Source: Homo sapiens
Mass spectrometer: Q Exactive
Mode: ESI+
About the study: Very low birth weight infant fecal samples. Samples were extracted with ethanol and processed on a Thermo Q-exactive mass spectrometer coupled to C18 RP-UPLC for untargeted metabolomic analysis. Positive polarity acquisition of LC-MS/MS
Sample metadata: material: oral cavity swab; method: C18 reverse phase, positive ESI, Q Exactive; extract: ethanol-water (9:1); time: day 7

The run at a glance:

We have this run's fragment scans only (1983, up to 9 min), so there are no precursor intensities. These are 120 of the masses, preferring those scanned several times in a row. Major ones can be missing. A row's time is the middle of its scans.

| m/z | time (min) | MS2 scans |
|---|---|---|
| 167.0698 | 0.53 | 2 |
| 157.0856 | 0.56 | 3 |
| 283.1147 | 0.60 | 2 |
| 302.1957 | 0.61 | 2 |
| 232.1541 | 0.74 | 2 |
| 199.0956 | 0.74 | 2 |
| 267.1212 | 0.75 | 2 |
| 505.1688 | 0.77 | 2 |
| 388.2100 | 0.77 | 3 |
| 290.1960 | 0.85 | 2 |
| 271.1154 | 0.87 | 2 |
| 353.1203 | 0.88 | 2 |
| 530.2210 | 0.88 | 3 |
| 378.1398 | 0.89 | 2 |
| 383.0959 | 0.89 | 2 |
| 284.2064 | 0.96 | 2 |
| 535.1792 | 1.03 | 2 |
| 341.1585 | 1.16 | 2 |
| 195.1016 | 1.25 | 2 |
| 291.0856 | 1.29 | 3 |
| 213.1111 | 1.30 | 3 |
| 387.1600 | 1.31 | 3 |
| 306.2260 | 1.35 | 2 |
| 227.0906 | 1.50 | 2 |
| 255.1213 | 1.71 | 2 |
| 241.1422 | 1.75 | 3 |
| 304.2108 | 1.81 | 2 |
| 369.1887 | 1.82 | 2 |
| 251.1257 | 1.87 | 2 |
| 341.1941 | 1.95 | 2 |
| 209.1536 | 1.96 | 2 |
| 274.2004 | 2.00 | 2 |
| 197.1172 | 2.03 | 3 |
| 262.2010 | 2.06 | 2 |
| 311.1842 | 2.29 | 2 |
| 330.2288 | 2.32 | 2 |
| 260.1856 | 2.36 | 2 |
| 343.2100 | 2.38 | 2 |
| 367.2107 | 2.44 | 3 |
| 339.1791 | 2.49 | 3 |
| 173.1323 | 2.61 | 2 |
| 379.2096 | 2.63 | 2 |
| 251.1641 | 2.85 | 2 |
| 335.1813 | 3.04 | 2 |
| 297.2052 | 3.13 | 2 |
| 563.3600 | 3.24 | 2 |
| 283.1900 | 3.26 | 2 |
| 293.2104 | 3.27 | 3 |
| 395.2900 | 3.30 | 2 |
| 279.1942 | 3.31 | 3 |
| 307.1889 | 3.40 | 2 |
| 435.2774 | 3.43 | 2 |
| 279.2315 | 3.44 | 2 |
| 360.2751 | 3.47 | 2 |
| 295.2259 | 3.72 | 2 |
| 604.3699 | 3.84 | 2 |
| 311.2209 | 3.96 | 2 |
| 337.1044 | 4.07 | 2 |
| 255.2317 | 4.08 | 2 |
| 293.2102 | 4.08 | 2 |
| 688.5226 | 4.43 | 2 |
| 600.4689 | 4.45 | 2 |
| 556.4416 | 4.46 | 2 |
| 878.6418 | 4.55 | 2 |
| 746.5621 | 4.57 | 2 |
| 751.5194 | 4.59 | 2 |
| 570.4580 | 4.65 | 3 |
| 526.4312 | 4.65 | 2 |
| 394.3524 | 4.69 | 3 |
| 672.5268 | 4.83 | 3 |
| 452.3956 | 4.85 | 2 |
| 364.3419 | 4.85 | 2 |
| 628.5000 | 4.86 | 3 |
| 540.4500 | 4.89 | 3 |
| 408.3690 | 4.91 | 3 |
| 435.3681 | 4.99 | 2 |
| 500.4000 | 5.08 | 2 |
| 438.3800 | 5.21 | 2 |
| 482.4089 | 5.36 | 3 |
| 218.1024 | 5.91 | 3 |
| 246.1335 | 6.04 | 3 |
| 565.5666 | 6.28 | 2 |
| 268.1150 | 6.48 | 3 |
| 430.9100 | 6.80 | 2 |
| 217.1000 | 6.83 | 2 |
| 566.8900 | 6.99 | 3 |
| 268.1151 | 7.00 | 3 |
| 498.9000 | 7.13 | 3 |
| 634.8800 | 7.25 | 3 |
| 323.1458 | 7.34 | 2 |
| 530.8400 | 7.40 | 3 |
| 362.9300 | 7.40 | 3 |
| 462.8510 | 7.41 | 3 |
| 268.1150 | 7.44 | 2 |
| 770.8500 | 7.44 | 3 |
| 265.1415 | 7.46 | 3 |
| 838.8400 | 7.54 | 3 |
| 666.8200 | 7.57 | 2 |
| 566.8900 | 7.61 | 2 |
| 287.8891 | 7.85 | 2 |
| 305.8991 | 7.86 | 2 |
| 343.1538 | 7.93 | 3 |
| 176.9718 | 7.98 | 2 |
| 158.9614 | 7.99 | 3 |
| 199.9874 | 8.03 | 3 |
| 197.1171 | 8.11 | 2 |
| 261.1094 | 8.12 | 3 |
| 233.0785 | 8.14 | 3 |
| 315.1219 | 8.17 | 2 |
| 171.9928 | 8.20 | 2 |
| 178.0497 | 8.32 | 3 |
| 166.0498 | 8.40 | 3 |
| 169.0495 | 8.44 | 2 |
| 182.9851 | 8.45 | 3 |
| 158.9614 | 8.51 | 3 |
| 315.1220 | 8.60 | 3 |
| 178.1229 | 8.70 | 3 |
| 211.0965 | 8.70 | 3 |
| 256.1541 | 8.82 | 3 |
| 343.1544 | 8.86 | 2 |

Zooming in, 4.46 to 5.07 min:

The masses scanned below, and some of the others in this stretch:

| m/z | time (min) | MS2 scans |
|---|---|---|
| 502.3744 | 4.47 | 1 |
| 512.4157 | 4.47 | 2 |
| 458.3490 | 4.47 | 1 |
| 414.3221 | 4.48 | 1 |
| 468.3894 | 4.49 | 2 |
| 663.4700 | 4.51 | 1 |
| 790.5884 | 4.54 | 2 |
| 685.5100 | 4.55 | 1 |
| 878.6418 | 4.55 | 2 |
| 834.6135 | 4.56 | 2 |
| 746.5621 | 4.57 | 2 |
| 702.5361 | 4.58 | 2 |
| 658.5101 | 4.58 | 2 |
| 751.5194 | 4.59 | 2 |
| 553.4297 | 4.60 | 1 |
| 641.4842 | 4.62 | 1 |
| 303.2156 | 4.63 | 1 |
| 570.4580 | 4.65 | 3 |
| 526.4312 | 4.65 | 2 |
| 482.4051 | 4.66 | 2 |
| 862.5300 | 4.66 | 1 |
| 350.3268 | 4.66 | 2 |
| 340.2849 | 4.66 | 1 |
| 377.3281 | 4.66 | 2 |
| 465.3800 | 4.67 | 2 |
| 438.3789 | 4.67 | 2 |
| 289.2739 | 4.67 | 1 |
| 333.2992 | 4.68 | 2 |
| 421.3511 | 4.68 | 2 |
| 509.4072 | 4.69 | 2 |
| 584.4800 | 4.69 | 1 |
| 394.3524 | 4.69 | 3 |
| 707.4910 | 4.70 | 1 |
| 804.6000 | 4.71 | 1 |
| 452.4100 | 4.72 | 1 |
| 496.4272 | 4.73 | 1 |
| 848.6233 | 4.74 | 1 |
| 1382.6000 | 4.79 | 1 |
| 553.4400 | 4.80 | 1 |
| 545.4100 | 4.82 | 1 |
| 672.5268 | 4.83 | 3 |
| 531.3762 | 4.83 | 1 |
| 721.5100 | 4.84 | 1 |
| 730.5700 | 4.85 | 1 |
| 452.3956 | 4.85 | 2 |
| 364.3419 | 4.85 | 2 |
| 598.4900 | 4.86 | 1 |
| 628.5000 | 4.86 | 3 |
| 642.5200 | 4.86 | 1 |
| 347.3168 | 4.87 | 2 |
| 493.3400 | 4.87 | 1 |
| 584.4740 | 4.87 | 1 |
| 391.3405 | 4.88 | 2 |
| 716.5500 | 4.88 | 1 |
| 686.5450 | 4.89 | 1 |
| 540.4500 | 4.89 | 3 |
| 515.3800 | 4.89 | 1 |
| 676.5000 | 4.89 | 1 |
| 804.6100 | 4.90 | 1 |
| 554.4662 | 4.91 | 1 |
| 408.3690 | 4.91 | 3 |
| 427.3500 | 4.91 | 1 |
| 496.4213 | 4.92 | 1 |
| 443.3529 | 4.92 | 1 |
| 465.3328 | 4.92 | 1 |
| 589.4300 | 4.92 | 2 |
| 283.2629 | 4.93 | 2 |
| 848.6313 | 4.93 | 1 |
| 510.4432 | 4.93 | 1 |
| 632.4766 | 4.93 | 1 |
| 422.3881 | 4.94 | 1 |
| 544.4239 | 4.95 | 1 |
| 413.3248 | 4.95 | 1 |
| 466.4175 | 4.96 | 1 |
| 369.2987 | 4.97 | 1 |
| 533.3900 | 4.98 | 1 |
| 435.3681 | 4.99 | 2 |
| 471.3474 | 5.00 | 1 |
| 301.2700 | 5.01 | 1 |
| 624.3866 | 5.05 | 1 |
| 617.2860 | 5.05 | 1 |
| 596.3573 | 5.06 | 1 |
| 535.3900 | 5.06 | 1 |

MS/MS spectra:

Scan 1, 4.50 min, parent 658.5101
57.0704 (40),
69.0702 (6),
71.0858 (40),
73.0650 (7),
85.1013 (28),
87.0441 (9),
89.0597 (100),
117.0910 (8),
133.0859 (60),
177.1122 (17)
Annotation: [M+NH4]+ of C33H68O11; a weak lead is C13-Alcohol-10-ethoxylate, CCCCCCCCCCCCCOCCOCCOCCOCCOCCOCCOCCOCCOCCOCCO or something close to it. Confidence 0.53. Likely class: Organooxygen compounds.
Possible structures for C33H68O11 [M+NH4]+ (probability): C13-Alcohol-10-ethoxylate, CCCCCCCCCCCCCOCCOCCOCCOCCOCCOCCOCCOCCOCCOCCO: 0.38 | CC(C)CCCCCCCCCCOCCOCCOCCOCCOCCOCCOCCOCCOCCOCCO: 0.04 | something else: 0.58
Peak assignments: 177.1122 C8H17O4+ | 117.0910 C6H13O2+ | 89.0597 C4H9O2+ | 87.0441 C4H7O2+ | 85.1013 C6H13+ | 73.0650 C4H9O+ | 71.0858 C5H11+ | 69.0702 C5H9+ | 57.0704 C4H9+

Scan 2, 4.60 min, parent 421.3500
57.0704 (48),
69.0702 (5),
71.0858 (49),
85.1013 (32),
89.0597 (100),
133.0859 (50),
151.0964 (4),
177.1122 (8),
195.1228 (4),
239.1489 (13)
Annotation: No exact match. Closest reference: Laureth-5, CCCCCCCCCCCCOCCOCCOCCOCCOCCO ([M+H]+ 407.3367), shifted by +14.0157 (+CH2). (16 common, 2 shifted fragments) Formula C23H48O6, [M+H]+. Probably one more CH2 (methylated form or homolog); the site is not known. The formula is firmer than the structure.
Peak assignments: 239.1489 C10H23O6+ (C13H26 lost) | 195.1228 C8H19O5+ | 151.0964 C6H15O4+ | 85.1013 C6H13+ | 71.0858 C5H11+ | 69.0702 C5H9+ | 57.0704 C4H9+

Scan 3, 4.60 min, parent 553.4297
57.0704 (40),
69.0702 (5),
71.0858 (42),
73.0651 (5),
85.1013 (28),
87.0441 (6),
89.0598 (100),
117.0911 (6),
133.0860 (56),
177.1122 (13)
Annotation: C29H61O9+; most likely C29H60O9 as [M+H]+. No structure assigned. Confidence 0.99. Likely class: Organooxygen compounds.
Possible structures for C29H60O9 [M+H]+ (probability): CCCCCCCCCCCCCOCCOCCOCCOCCOCCOCCOCCOCCO: 0.27 | CCCCCCC(C)CCCCCOCCOCCOCCOCCOCCOCCOCCOCCO (in silico): 0.03 | something else: 0.70
Peak assignments: 177.1122 C8H17O4+ | 117.0911 C6H13O2+ | 89.0598 C4H9O2+ | 87.0441 C4H7O2+ | 85.1013 C6H13+ | 73.0651 C4H9O+ | 71.0858 C5H11+ | 69.0702 C5H9+ | 57.0704 C4H9+

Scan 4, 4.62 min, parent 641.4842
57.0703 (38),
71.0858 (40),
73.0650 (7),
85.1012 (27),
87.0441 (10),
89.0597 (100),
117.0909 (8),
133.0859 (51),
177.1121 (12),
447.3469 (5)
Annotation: Appears at about the same time as scan 1, and together they fit one molecule, C33H68O11, as [M+NH4]+ there and [M+H]+ here. The ion is then C33H69O11+.
Peak assignments: 177.1121 C8H17O4+ | 117.0909 C6H13O2+ | 89.0597 C4H9O2+ | 87.0441 C4H7O2+ | 85.1012 C6H13+ | 73.0650 C4H9O+ | 71.0858 C5H11+ | 57.0703 C4H9+

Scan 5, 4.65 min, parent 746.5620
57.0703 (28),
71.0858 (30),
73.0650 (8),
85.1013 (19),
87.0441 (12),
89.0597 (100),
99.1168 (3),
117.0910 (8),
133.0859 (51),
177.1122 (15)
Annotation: C37H80NO13+; most likely C37H76O13 as [M+NH4]+. No structure assigned. Confidence 0.98.
Peak assignments: 177.1122 C8H17O4+ | 117.0910 C6H13O2+ | 89.0597 C4H9O2+ | 87.0441 C4H7O2+ | 85.1013 C6H13+ | 73.0650 C4H9O+ | 71.0858 C5H11+ | 57.0703 C4H9+

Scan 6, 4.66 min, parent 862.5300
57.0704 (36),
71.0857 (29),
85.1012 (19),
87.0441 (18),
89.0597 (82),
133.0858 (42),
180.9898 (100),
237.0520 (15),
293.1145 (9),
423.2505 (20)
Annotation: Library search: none. No confident formula. By mass alone: 89.0597 C4H9O2+, 87.0441 C4H7O2+, 85.1012 C6H13+, 71.0857 C5H11+, 57.0704 C4H9+. Possible markers: 89.0597 (polyethylene glycol unit).

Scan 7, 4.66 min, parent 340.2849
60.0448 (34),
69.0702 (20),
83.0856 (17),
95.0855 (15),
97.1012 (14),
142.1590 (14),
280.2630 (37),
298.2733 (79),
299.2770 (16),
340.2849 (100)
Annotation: C20H38NO3+; most likely C20H37NO3 as [M+H]+. No structure assigned. Confidence 0.80. Likely class: Fatty Acyls.
Peak assignments: 340.2849 C20H38NO3+ (precursor) | 298.2733 C18H36NO2+ (C2H2O lost) | 280.2630 C18H34NO+ (C2H4O2 lost) | 142.1590 C9H20N+ (C11H18O3 lost) | 97.1012 C7H13+ | 95.0855 C7H11+ | 83.0856 C6H11+ | 69.0702 C5H9+ | 60.0448 C2H6NO+

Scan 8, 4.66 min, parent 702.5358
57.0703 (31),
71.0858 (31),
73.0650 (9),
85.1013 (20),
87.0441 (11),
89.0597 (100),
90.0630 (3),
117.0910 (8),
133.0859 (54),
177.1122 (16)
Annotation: C35H76NO12+; most likely C35H72O12 as [M+NH4]+. No structure assigned. Confidence 0.96. Likely class: Organooxygen compounds.
Peak assignments: 177.1122 C8H17O4+ | 117.0910 C6H13O2+ | 89.0597 C4H9O2+ | 87.0441 C4H7O2+ | 85.1013 C6H13+ | 73.0650 C4H9O+ | 71.0858 C5H11+ | 57.0703 C4H9+

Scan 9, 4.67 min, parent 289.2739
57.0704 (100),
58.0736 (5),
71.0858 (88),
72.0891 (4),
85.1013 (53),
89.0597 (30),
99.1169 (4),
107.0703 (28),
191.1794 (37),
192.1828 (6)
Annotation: C17H37O3+; most likely C17H36O3 as [M+H]+. No structure assigned. Confidence 0.99.
Possible structures for C17H36O3 [M+H]+ (probability): 2-(2-tridecoxyethoxy)ethanol, CCCCCCCCCCCCCOCCOCCO: 0.27 | something else: 0.73
Peak assignments: 191.1794 C14H23+ | 107.0703 C4H11O3+ (C13H26 lost) | 99.1169 C7H15+ (C10H22O3 lost) | 85.1013 C6H13+ | 71.0858 C5H11+ | 57.0704 C4H9+

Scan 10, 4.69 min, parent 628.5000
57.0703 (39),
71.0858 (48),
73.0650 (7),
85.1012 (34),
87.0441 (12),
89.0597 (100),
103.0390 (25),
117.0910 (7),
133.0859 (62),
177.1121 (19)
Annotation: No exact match. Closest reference: Polidocanol, CCCCCCCCCCCCOCCOCCOCCOCCOCCOCCOCCOCCOCCO ([M+NH4]+ 600.4681), shifted by +28.0313 (+C2H4). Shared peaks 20, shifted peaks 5. So [M+NH4]+ of C32H66O10. Suggests C2H4 more (chain two carbons longer, or two methyls). The scaffold is a hypothesis.
Peak assignments: 177.1121 C8H17O4+ | 117.0910 C6H13O2+ | 89.0597 C4H9O2+ | 87.0441 C4H7O2+ | 85.1012 C6H13+ | 73.0650 C4H9O+ | 71.0858 C5H11+ | 57.0703 C4H9+

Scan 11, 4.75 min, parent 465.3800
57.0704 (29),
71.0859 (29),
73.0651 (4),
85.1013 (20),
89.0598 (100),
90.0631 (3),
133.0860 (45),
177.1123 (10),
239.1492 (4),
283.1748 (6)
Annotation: C25H53O7+; most likely C25H52O7 as [M+H]+. No structure assigned. Confidence 0.97. Likely class: Organooxygen compounds.
Peak assignments: 283.1748 C12H27O7+ (C13H26 lost) | 85.1013 C6H13+ | 73.0651 C4H9O+ | 71.0859 C5H11+ | 57.0704 C4H9+

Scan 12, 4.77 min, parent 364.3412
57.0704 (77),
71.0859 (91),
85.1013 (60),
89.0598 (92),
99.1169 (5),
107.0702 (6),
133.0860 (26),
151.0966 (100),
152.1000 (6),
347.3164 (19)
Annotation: C20H46NO4+; most likely C20H42O4 as [M+NH4]+. No structure assigned. Confidence 0.99. Likely class: Organooxygen compounds.
Possible structures for C20H42O4 [M+NH4]+ (probability): 2-[2-(2-tetradecoxyethoxy)ethoxy]ethanol, CCCCCCCCCCCCCCOCCOCCOCCO: 0.44 | something else: 0.56
Peak assignments: 347.3164 C20H43O4+ (NH3 lost) | 151.0966 C6H15O4+ | 107.0702 C4H11O3+ | 99.1169 C7H15+ | 85.1013 C6H13+ | 71.0859 C5H11+ | 57.0704 C4H9+

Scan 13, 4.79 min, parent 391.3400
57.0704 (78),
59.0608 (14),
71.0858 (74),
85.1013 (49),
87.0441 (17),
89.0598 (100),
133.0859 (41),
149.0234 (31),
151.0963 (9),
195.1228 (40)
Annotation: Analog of 3,6,9,12-Tetraoxatetracosan-1-ol (CCCCCCCCCCCCOCCOCCOCCOCCO); mass difference +28.0313, +C2H4. 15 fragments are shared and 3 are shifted. That gives C22H46O5 ([M+H]+). Likely change: C2H4 more (chain two carbons longer, or two methyls). The link is tentative.
Peak assignments: 195.1228 C8H19O5+ (C14H28 lost) | 151.0963 C6H15O4+ | 87.0441 C4H7O2+ | 85.1013 C6H13+ | 71.0858 C5H11+ | 57.0704 C4H9+

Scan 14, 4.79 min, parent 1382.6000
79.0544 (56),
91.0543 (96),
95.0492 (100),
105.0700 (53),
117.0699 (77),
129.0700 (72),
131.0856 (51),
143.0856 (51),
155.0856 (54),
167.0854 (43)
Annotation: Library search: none. No confident formula. By mass alone: 155.0856 C12H11+, 143.0856 C11H11+, 131.0856 C10H11+, 129.0700 C10H9+, 117.0699 C9H9+, 105.0700 C8H9+, 95.0492 C6H7O+, 91.0543 C7H7+, 79.0544 C6H7+. Possible markers: 91.0543 (benzyl or tropylium).

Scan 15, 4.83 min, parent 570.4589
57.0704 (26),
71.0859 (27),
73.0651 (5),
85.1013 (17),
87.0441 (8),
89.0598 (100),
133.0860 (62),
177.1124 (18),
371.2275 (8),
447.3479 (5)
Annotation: This mass peaks at the same time as that of scan 3, and together they fit one molecule, C29H60O9, as [M+H]+ there and [M+NH4]+ here. [M+NH4]+ of C29H60O9; a weak lead is CCCCCCCCCCCCCOCCOCCOCCOCCOCCOCCOCCOCCO or something close to it. Confidence 0.53. Likely class: Organooxygen compounds.
Peak assignments: 371.2275 C16H35O9+ (C13H29N lost) | 177.1124 C8H17O4+ | 89.0598 C4H9O2+ | 87.0441 C4H7O2+ | 85.1013 C6H13+ | 73.0651 C4H9O+ | 71.0859 C5H11+ | 57.0704 C4H9+

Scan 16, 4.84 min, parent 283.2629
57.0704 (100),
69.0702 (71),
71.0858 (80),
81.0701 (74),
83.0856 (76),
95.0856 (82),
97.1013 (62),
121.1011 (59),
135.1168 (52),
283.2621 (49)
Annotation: Composition C18H35O2+; not identified further. Confidence 1.00.
Peak assignments: 283.2621 C18H35O2+ (precursor) | 135.1168 C10H15+ | 97.1013 C7H13+ (C11H22O2 lost) | 95.0856 C7H11+ (C11H24O2 lost) | 83.0856 C6H11+ | 81.0701 C6H9+ | 71.0858 C5H11+ | 69.0702 C5H9+ | 57.0704 C4H9+

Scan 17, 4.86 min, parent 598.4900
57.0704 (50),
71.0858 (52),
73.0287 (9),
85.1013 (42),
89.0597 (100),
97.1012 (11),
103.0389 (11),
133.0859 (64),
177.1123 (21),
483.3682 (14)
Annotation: [M+NH4]+ of C31H64O9; a weak lead is CCCCCCCCCCCCCCCOCCOCCOCCOCCOCCOCCOCCOCCO or something close to it. Confidence 0.63. Likely class: Organooxygen compounds.
Peak assignments: 103.0389 C4H7O3+ | 97.1012 C7H13+ | 85.1013 C6H13+ | 73.0287 C3H5O2+ | 71.0858 C5H11+ | 57.0704 C4H9+

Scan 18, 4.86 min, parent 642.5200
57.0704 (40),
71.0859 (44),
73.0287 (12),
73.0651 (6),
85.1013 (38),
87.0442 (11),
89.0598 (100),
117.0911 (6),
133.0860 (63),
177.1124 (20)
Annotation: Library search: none. No confident formula. By mass alone: 117.0911 C6H13O2+, 89.0598 C4H9O2+, 87.0442 C4H7O2+, 85.1013 C6H13+, 73.0651 C4H9O+, 73.0287 C3H5O2+, 71.0859 C5H11+, 57.0704 C4H9+. Possible markers: 89.0598 (polyethylene glycol unit).

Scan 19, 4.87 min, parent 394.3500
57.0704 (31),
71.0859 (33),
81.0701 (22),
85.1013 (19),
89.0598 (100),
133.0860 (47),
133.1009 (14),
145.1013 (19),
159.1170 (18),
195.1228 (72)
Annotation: C21H48NO5+; most likely C21H44O5 as [M+NH4]+. No structure assigned. Confidence 0.94. Likely class: Organooxygen compounds.
Peak assignments: 195.1228 C8H19O5+ (C13H29N lost) | 159.1170 C12H15+ | 145.1013 C11H13+ | 85.1013 C6H13+ | 81.0701 C6H9+ | 71.0859 C5H11+ | 57.0704 C4H9+

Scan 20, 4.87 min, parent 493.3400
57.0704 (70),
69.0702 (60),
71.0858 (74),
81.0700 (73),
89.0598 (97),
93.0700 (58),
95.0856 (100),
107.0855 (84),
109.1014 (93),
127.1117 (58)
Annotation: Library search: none. No confident formula. By mass alone: 109.1014 C8H13+, 107.0855 C8H11+, 95.0856 C7H11+, 93.0700 C7H9+, 89.0598 C4H9O2+, 81.0700 C6H9+, 71.0858 C5H11+, 69.0702 C5H9+, 57.0704 C4H9+. Possible markers: 89.0598 (polyethylene glycol unit).

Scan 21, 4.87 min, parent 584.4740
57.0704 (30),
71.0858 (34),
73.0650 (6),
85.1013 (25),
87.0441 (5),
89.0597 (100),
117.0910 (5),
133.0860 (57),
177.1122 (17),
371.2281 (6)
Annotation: [M+NH4]+ of C30H62O9; a weak lead is CCCCCCCCCCCCCCOCCOCCOCCOCCOCCOCCOCCOCCO or something close to it. Confidence 0.51. Likely class: Organooxygen compounds.
Peak assignments: 371.2281 C16H35O9+ | 177.1122 C8H17O4+ | 117.0910 C6H13O2+ | 89.0597 C4H9O2+ | 87.0441 C4H7O2+ | 85.1013 C6H13+ | 73.0650 C4H9O+ | 71.0858 C5H11+ | 57.0704 C4H9+

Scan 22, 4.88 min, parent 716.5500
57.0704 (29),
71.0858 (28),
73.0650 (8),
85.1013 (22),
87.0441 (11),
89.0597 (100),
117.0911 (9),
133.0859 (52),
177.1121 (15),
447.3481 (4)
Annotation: [M+NH4]+ of C36H74O12; a weak lead is CCCCCCCCCCCCCCOCCOCCOCCOCCOCCOCCOCCOCCOCCOCCOCCO or something close to it. Confidence 0.56. Likely class: Organooxygen compounds.
Peak assignments: 177.1121 C8H17O4+ | 117.0911 C6H13O2+ | 89.0597 C4H9O2+ | 87.0441 C4H7O2+ | 85.1013 C6H13+ | 73.0650 C4H9O+ | 71.0858 C5H11+ | 57.0704 C4H9+

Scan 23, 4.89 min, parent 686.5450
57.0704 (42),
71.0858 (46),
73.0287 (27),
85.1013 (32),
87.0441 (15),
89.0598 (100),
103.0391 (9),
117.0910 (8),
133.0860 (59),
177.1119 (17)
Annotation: [M+NH4]+ of C35H72O11; a weak lead is CCCCCCCCCCCCCCCOCCOCCOCCOCCOCCOCCOCCOCCOCCOCCO or something close to it. Confidence 0.53.
Possible structures for C35H72O11 [M+NH4]+ (probability): CCCCCCCCCCCCCCCOCCOCCOCCOCCOCCOCCOCCOCCOCCOCCO: 0.40 | something else: 0.60
Peak assignments: 177.1119 C8H17O4+ | 117.0910 C6H13O2+ | 103.0391 C4H7O3+ | 89.0598 C4H9O2+ | 87.0441 C4H7O2+ | 85.1013 C6H13+ | 73.0287 C3H5O2+ | 71.0858 C5H11+ | 57.0704 C4H9+

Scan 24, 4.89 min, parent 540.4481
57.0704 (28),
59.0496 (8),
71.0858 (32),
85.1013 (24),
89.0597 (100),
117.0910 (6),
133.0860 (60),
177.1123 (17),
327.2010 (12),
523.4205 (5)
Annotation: C28H62NO8+; most likely C28H58O8 as [M+NH4]+. No structure assigned. Confidence 0.98.
Possible structures for C28H58O8 [M+NH4]+ (probability): CCCCCCCCCCCCCCOCCOCCOCCOCCOCCOCCOCCO: 0.48 | something else: 0.52
Peak assignments: 523.4205 C28H59O8+ (NH3 lost) | 327.2010 C14H31O8+ | 117.0910 C6H13O2+ | 85.1013 C6H13+ | 71.0858 C5H11+ | 59.0496 C3H7O+ | 57.0704 C4H9+

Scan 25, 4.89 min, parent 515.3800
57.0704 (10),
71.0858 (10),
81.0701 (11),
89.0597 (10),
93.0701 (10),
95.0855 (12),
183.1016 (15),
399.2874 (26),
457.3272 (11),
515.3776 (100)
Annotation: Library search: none. Formula candidates: C26H51N4O6+, score 0.16. By mass alone: 95.0855 C7H11+, 93.0701 C7H9+, 89.0597 C4H9O2+, 81.0701 C6H9+, 71.0858 C5H11+, 57.0704 C4H9+. Possible markers: 89.0597 (polyethylene glycol unit).

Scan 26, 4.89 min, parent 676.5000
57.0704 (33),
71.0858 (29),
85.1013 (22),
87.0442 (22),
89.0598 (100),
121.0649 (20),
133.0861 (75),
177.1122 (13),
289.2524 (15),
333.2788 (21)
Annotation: [M+NH4]+ of C36H66O10; a weak lead is CCCCCCCCCCCCc1ccc(OCCOCCOCCOCCOCCOCCOCCOCCOCCO)cc1 or something close to it. Confidence 0.53. Likely class: Phenol ethers.
Possible structures for C36H66O10 [M+NH4]+ (probability): CCCCCCCCCCCCc1ccc(OCCOCCOCCOCCOCCOCCOCCOCCOCCO)cc1: 0.31 | something else: 0.69
Peak assignments: 333.2788 C22H37O2+ | 289.2524 C20H33O+ | 121.0649 C8H9O+ | 87.0442 C4H7O2+ | 85.1013 C6H13+ | 71.0858 C5H11+ | 57.0704 C4H9+

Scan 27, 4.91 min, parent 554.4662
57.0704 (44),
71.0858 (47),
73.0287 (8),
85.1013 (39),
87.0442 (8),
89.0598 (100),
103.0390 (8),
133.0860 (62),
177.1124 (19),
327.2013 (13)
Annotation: C29H64NO8+; most likely C29H60O8 as [M+NH4]+. No structure assigned. Confidence 0.87.
Peak assignments: 327.2013 C14H31O8+ | 103.0390 C4H7O3+ | 87.0442 C4H7O2+ | 85.1013 C6H13+ | 73.0287 C3H5O2+ | 71.0858 C5H11+ | 57.0704 C4H9+

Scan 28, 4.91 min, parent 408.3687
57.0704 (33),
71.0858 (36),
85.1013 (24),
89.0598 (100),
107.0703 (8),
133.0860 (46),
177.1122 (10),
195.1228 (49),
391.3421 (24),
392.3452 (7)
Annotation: [M+NH4]+ of C22H46O5; a weak lead is 2-[2-[2-(2-tetradecoxyethoxy)ethoxy]ethoxy]ethanol, CCCCCCCCCCCCCCOCCOCCOCCOCCO or something close to it. Confidence 0.69. Likely class: Organooxygen compounds.
Peak assignments: 391.3421 C22H47O5+ (NH3 lost) | 195.1228 C8H19O5+ | 107.0703 C4H11O3+ | 85.1013 C6H13+ | 71.0858 C5H11+ | 57.0704 C4H9+

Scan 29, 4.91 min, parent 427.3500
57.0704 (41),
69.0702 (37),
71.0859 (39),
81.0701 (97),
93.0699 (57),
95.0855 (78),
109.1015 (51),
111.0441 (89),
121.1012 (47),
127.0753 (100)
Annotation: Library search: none. No confident formula. By mass alone: 111.0441 C6H7O2+, 109.1015 C8H13+, 95.0855 C7H11+, 93.0699 C7H9+, 81.0701 C6H9+, 71.0859 C5H11+, 69.0702 C5H9+, 57.0704 C4H9+.

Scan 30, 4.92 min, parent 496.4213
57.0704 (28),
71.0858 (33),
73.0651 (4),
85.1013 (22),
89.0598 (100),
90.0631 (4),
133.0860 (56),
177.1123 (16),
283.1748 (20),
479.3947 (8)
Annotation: [M+NH4]+ of C26H54O7; a weak lead is 3,6,9,12,15,18-Hexaoxadotriacontan-1-ol, CCCCCCCCCCCCCCOCCOCCOCCOCCOCCOCCO or something close to it. Confidence 0.58.
Peak assignments: 479.3947 C26H55O7+ (NH3 lost) | 283.1748 C12H27O7+ | 85.1013 C6H13+ | 71.0858 C5H11+ | 57.0704 C4H9+

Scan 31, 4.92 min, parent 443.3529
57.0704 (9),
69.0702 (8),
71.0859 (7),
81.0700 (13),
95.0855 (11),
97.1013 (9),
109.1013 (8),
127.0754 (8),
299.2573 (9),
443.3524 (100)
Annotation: Composition C29H47O3+; not identified further. Confidence 0.94. Likely class: Steroids and steroid derivatives. This scan alone may not settle the call.
Peak assignments: 443.3524 C29H47O3+ (precursor) | 299.2573 C18H35O3+ (C11H12 lost) | 127.0754 C7H11O2+ | 109.1013 C8H13+ | 97.1013 C7H13+ | 95.0855 C7H11+ | 81.0700 C6H9+ | 71.0859 C5H11+ | 69.0702 C5H9+ | 57.0704 C4H9+

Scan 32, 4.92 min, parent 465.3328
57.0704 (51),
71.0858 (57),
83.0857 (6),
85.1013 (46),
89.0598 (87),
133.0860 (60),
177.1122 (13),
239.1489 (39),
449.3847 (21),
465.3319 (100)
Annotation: Tentative composition C29H46NaO3+. This ion alone may not settle the call. Confidence 0.77.
Peak assignments: 465.3319 C29H46NaO3+ (precursor) | 85.1013 C6H13+ | 83.0857 C6H11+ | 71.0858 C5H11+ | 57.0704 C4H9+

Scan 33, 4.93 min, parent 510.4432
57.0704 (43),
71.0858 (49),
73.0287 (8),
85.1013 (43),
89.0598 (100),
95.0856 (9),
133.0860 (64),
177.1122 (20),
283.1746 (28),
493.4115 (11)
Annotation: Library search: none. No confident formula. By mass alone: 95.0856 C7H11+, 89.0598 C4H9O2+, 85.1013 C6H13+, 73.0287 C3H5O2+, 71.0858 C5H11+, 57.0704 C4H9+. Possible markers: 89.0598 (polyethylene glycol unit).

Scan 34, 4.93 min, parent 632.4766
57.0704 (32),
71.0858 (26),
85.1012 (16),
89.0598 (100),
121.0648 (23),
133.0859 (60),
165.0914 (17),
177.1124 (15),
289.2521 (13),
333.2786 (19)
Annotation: C34H66NO9+; most likely C34H62O9 as [M+NH4]+. No structure assigned. Confidence 0.98.
Peak assignments: 333.2786 C22H37O2+ | 289.2521 C20H33O+ | 165.0914 C10H13O2+ | 121.0648 C8H9O+ | 85.1012 C6H13+ | 71.0858 C5H11+ | 57.0704 C4H9+

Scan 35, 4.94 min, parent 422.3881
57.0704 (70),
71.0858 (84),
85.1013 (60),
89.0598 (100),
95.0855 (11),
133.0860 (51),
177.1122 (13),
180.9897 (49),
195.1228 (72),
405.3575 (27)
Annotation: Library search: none. No confident formula. By mass alone: 95.0855 C7H11+, 89.0598 C4H9O2+, 85.1013 C6H13+, 71.0858 C5H11+, 57.0704 C4H9+. Possible markers: 89.0598 (polyethylene glycol unit).

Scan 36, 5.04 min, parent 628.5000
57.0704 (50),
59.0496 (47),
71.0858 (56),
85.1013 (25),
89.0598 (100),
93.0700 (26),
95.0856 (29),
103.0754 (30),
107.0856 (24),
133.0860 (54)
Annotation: C32H70NO10+; most likely C32H66O10 as [M+NH4]+. No structure assigned. Confidence 0.84. Likely class: Organooxygen compounds.
Peak assignments: 107.0856 C8H11+ | 103.0754 C5H11O2+ | 95.0856 C7H11+ | 93.0700 C7H9+ | 89.0598 C4H9O2+ | 85.1013 C6H13+ | 71.0858 C5H11+ | 59.0496 C3H7O+ | 57.0704 C4H9+

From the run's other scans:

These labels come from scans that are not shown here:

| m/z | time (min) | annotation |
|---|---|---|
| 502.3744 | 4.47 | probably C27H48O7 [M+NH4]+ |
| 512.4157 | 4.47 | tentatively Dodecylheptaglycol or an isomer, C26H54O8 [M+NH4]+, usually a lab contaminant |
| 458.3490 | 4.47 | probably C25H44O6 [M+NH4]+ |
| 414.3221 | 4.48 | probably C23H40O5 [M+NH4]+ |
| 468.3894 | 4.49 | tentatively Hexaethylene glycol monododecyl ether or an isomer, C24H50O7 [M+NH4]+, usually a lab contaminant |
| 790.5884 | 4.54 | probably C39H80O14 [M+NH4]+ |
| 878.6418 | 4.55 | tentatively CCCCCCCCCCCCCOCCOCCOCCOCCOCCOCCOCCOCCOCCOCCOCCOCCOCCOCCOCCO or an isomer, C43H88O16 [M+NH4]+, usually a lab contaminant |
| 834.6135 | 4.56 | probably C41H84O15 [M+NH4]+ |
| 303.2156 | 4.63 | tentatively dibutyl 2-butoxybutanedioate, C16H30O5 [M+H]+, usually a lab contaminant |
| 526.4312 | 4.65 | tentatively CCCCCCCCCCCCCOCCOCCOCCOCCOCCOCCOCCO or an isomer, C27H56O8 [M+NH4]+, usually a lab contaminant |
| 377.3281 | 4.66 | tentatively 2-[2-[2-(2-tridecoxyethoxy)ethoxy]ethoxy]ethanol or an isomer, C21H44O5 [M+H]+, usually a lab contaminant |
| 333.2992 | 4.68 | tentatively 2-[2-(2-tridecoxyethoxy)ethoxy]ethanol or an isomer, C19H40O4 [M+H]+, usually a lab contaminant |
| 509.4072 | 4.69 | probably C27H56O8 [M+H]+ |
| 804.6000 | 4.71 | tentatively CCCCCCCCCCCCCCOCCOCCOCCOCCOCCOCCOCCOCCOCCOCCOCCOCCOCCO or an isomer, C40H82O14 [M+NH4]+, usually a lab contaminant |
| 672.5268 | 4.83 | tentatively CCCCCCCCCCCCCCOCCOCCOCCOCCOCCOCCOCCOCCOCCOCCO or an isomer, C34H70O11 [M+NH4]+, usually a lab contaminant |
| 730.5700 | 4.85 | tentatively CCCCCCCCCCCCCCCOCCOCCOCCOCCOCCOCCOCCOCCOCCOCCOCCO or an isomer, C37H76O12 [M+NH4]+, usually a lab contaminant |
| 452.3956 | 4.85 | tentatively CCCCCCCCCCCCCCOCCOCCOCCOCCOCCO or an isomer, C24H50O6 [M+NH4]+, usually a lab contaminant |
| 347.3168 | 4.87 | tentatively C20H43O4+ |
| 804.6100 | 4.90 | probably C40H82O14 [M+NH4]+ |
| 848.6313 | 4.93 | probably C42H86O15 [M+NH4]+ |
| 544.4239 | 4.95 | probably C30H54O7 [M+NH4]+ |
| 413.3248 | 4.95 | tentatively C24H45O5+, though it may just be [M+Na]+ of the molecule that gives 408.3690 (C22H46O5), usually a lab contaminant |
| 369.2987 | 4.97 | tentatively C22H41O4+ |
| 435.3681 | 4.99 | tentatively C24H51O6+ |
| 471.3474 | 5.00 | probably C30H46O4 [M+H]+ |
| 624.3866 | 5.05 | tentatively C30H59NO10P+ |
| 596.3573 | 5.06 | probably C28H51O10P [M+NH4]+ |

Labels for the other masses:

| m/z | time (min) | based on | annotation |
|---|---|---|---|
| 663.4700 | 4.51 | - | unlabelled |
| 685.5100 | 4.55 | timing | probably [M+H]+ of the molecule that gives 702.5361 (C35H72O12) |
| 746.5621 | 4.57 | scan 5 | probably C37H76O13 [M+NH4]+ |
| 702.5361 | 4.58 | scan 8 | probably C35H72O12 [M+NH4]+ |
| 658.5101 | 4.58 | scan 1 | tentatively C13-Alcohol-10-ethoxylate or an isomer, C33H68O11 [M+NH4]+, usually a lab contaminant |
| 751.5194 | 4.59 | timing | probably [M+Na]+ of the molecule that gives 746.5621 (C37H76O13) |
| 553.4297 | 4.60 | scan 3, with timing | probably [M+H]+ of the molecule that gives 570.4580 (tentatively CCCCCCCCCCCCCOCCOCCOCCOCCOCCOCCOCCOCCO or an isomer), usually a lab contaminant |
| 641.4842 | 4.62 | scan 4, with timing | probably [M+H]+ of the molecule that gives 658.5101 (tentatively C13-Alcohol-10-ethoxylate or an isomer), usually a lab contaminant |
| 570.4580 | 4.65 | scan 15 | tentatively CCCCCCCCCCCCCOCCOCCOCCOCCOCCOCCOCCOCCO or an isomer, C29H60O9 [M+NH4]+, usually a lab contaminant |
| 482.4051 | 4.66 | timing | probably [M+NH4]+ of the molecule that gives 465.3800 (C25H52O7) |
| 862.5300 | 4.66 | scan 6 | unlabelled |
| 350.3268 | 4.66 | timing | probably [M+NH4]+ of the molecule that gives 333.2992 (tentatively 2-[2-(2-tridecoxyethoxy)ethoxy]ethanol or an isomer), usually a lab contaminant |
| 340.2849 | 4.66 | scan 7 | probably C20H37NO3 [M+H]+ |
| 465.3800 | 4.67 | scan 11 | probably C25H52O7 [M+H]+ |
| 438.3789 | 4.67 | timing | probably [M+NH4]+ of the molecule that gives 421.3511 (C23H48O6) |
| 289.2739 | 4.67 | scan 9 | probably C17H36O3 [M+H]+ |
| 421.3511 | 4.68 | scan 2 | probably C23H48O6 [M+H]+ |
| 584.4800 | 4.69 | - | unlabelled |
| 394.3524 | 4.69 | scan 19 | probably C21H44O5 [M+NH4]+, in a PEG-type series, so probably a contaminant |
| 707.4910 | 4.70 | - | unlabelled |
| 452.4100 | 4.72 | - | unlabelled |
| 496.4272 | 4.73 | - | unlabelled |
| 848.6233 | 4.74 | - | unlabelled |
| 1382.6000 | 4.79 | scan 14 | unlabelled |
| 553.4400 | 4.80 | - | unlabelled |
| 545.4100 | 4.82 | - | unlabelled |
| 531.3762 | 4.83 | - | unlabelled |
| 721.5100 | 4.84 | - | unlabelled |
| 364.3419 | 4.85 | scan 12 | probably C20H42O4 [M+NH4]+ |
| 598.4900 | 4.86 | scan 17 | tentatively CCCCCCCCCCCCCCCOCCOCCOCCOCCOCCOCCOCCOCCO or an isomer, C31H64O9 [M+NH4]+, usually a lab contaminant |
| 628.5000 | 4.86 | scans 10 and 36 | probably C32H66O10 [M+NH4]+ |
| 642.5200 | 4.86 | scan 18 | unlabelled |
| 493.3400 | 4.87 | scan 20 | unlabelled |
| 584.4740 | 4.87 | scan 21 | tentatively CCCCCCCCCCCCCCOCCOCCOCCOCCOCCOCCOCCOCCO or an isomer, C30H62O9 [M+NH4]+, usually a lab contaminant |
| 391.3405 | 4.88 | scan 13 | probably C22H46O5 [M+H]+ |
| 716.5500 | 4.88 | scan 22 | tentatively CCCCCCCCCCCCCCOCCOCCOCCOCCOCCOCCOCCOCCOCCOCCOCCO or an isomer, C36H74O12 [M+NH4]+, usually a lab contaminant |
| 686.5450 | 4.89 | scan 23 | tentatively CCCCCCCCCCCCCCCOCCOCCOCCOCCOCCOCCOCCOCCOCCOCCO or an isomer, C35H72O11 [M+NH4]+, usually a lab contaminant |
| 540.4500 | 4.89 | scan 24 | probably C28H58O8 [M+NH4]+ |
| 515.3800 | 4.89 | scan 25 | unlabelled |
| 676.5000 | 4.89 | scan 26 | tentatively CCCCCCCCCCCCc1ccc(OCCOCCOCCOCCOCCOCCOCCOCCOCCO)cc1 or an isomer, C36H66O10 [M+NH4]+, usually a lab contaminant |
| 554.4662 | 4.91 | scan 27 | probably C29H60O8 [M+NH4]+ |
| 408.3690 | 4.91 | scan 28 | tentatively 2-[2-[2-(2-tetradecoxyethoxy)ethoxy]ethoxy]ethanol or an isomer, C22H46O5 [M+NH4]+, usually a lab contaminant |
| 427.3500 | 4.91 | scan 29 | unlabelled |
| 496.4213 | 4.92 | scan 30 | tentatively 3,6,9,12,15,18-Hexaoxadotriacontan-1-ol or an isomer, C26H54O7 [M+NH4]+, usually a lab contaminant |
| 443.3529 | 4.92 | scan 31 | probably C29H47O3+ |
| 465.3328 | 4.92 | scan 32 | tentatively C29H46NaO3+ |
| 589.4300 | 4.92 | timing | probably [M+Na]+ of the molecule that gives 584.4740 (tentatively CCCCCCCCCCCCCCOCCOCCOCCOCCOCCOCCOCCOCCO or an isomer), usually a lab contaminant |
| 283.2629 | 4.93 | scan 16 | C18H35O2+ |
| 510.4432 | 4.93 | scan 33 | unlabelled |
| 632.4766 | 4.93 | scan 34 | probably C34H62O9 [M+NH4]+ |
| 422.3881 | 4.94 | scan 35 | unlabelled |
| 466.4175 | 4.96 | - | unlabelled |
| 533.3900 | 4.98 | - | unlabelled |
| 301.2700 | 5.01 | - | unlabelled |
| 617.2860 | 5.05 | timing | probably [M+K]+ of the molecule that gives 596.3573 (C28H51O10P) |
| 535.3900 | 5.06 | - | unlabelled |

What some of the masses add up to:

- At 4.57 min, 2 masses probably come from one molecule, C37H76O13: 746.5621 [M+NH4]+ and 751.5194 [M+Na]+.
- At 4.58 min, 2 masses probably come from one molecule, C35H72O12: 702.5361 [M+NH4]+ and 685.5100 [M+H]+.
- At 4.58 min, 2 masses probably come from one molecule, tentatively C13-Alcohol-10-ethoxylate or an isomer (C33H68O11), usually a lab contaminant: 658.5101 [M+NH4]+ and 641.4842 [M+H]+.
- At 4.65 min, 2 masses probably come from one molecule, tentatively CCCCCCCCCCCCCOCCOCCOCCOCCOCCOCCOCCOCCO or an isomer (C29H60O9), usually a lab contaminant: 570.4580 [M+NH4]+ and 553.4297 [M+H]+.
- At 4.67 min, 2 masses probably come from one molecule, C25H52O7: 465.3800 [M+H]+ and 482.4051 [M+NH4]+.
- At 4.68 min, 2 masses probably come from one molecule, tentatively 2-[2-(2-tridecoxyethoxy)ethoxy]ethanol or an isomer (C19H40O4), usually a lab contaminant: 333.2992 [M+H]+ and 350.3268 [M+NH4]+.
- At 4.68 min, 2 masses probably come from one molecule, C23H48O6: 421.3511 [M+H]+ and 438.3789 [M+NH4]+.
- At 4.87 min, 2 masses probably come from one molecule, tentatively CCCCCCCCCCCCCCOCCOCCOCCOCCOCCOCCOCCOCCO or an isomer (C30H62O9), usually a lab contaminant: 584.4740 [M+NH4]+ and 589.4300 [M+Na]+.
- At 5.06 min, 2 masses probably come from one molecule, C28H51O10P: 596.3573 [M+NH4]+ and 617.2860 [M+K]+.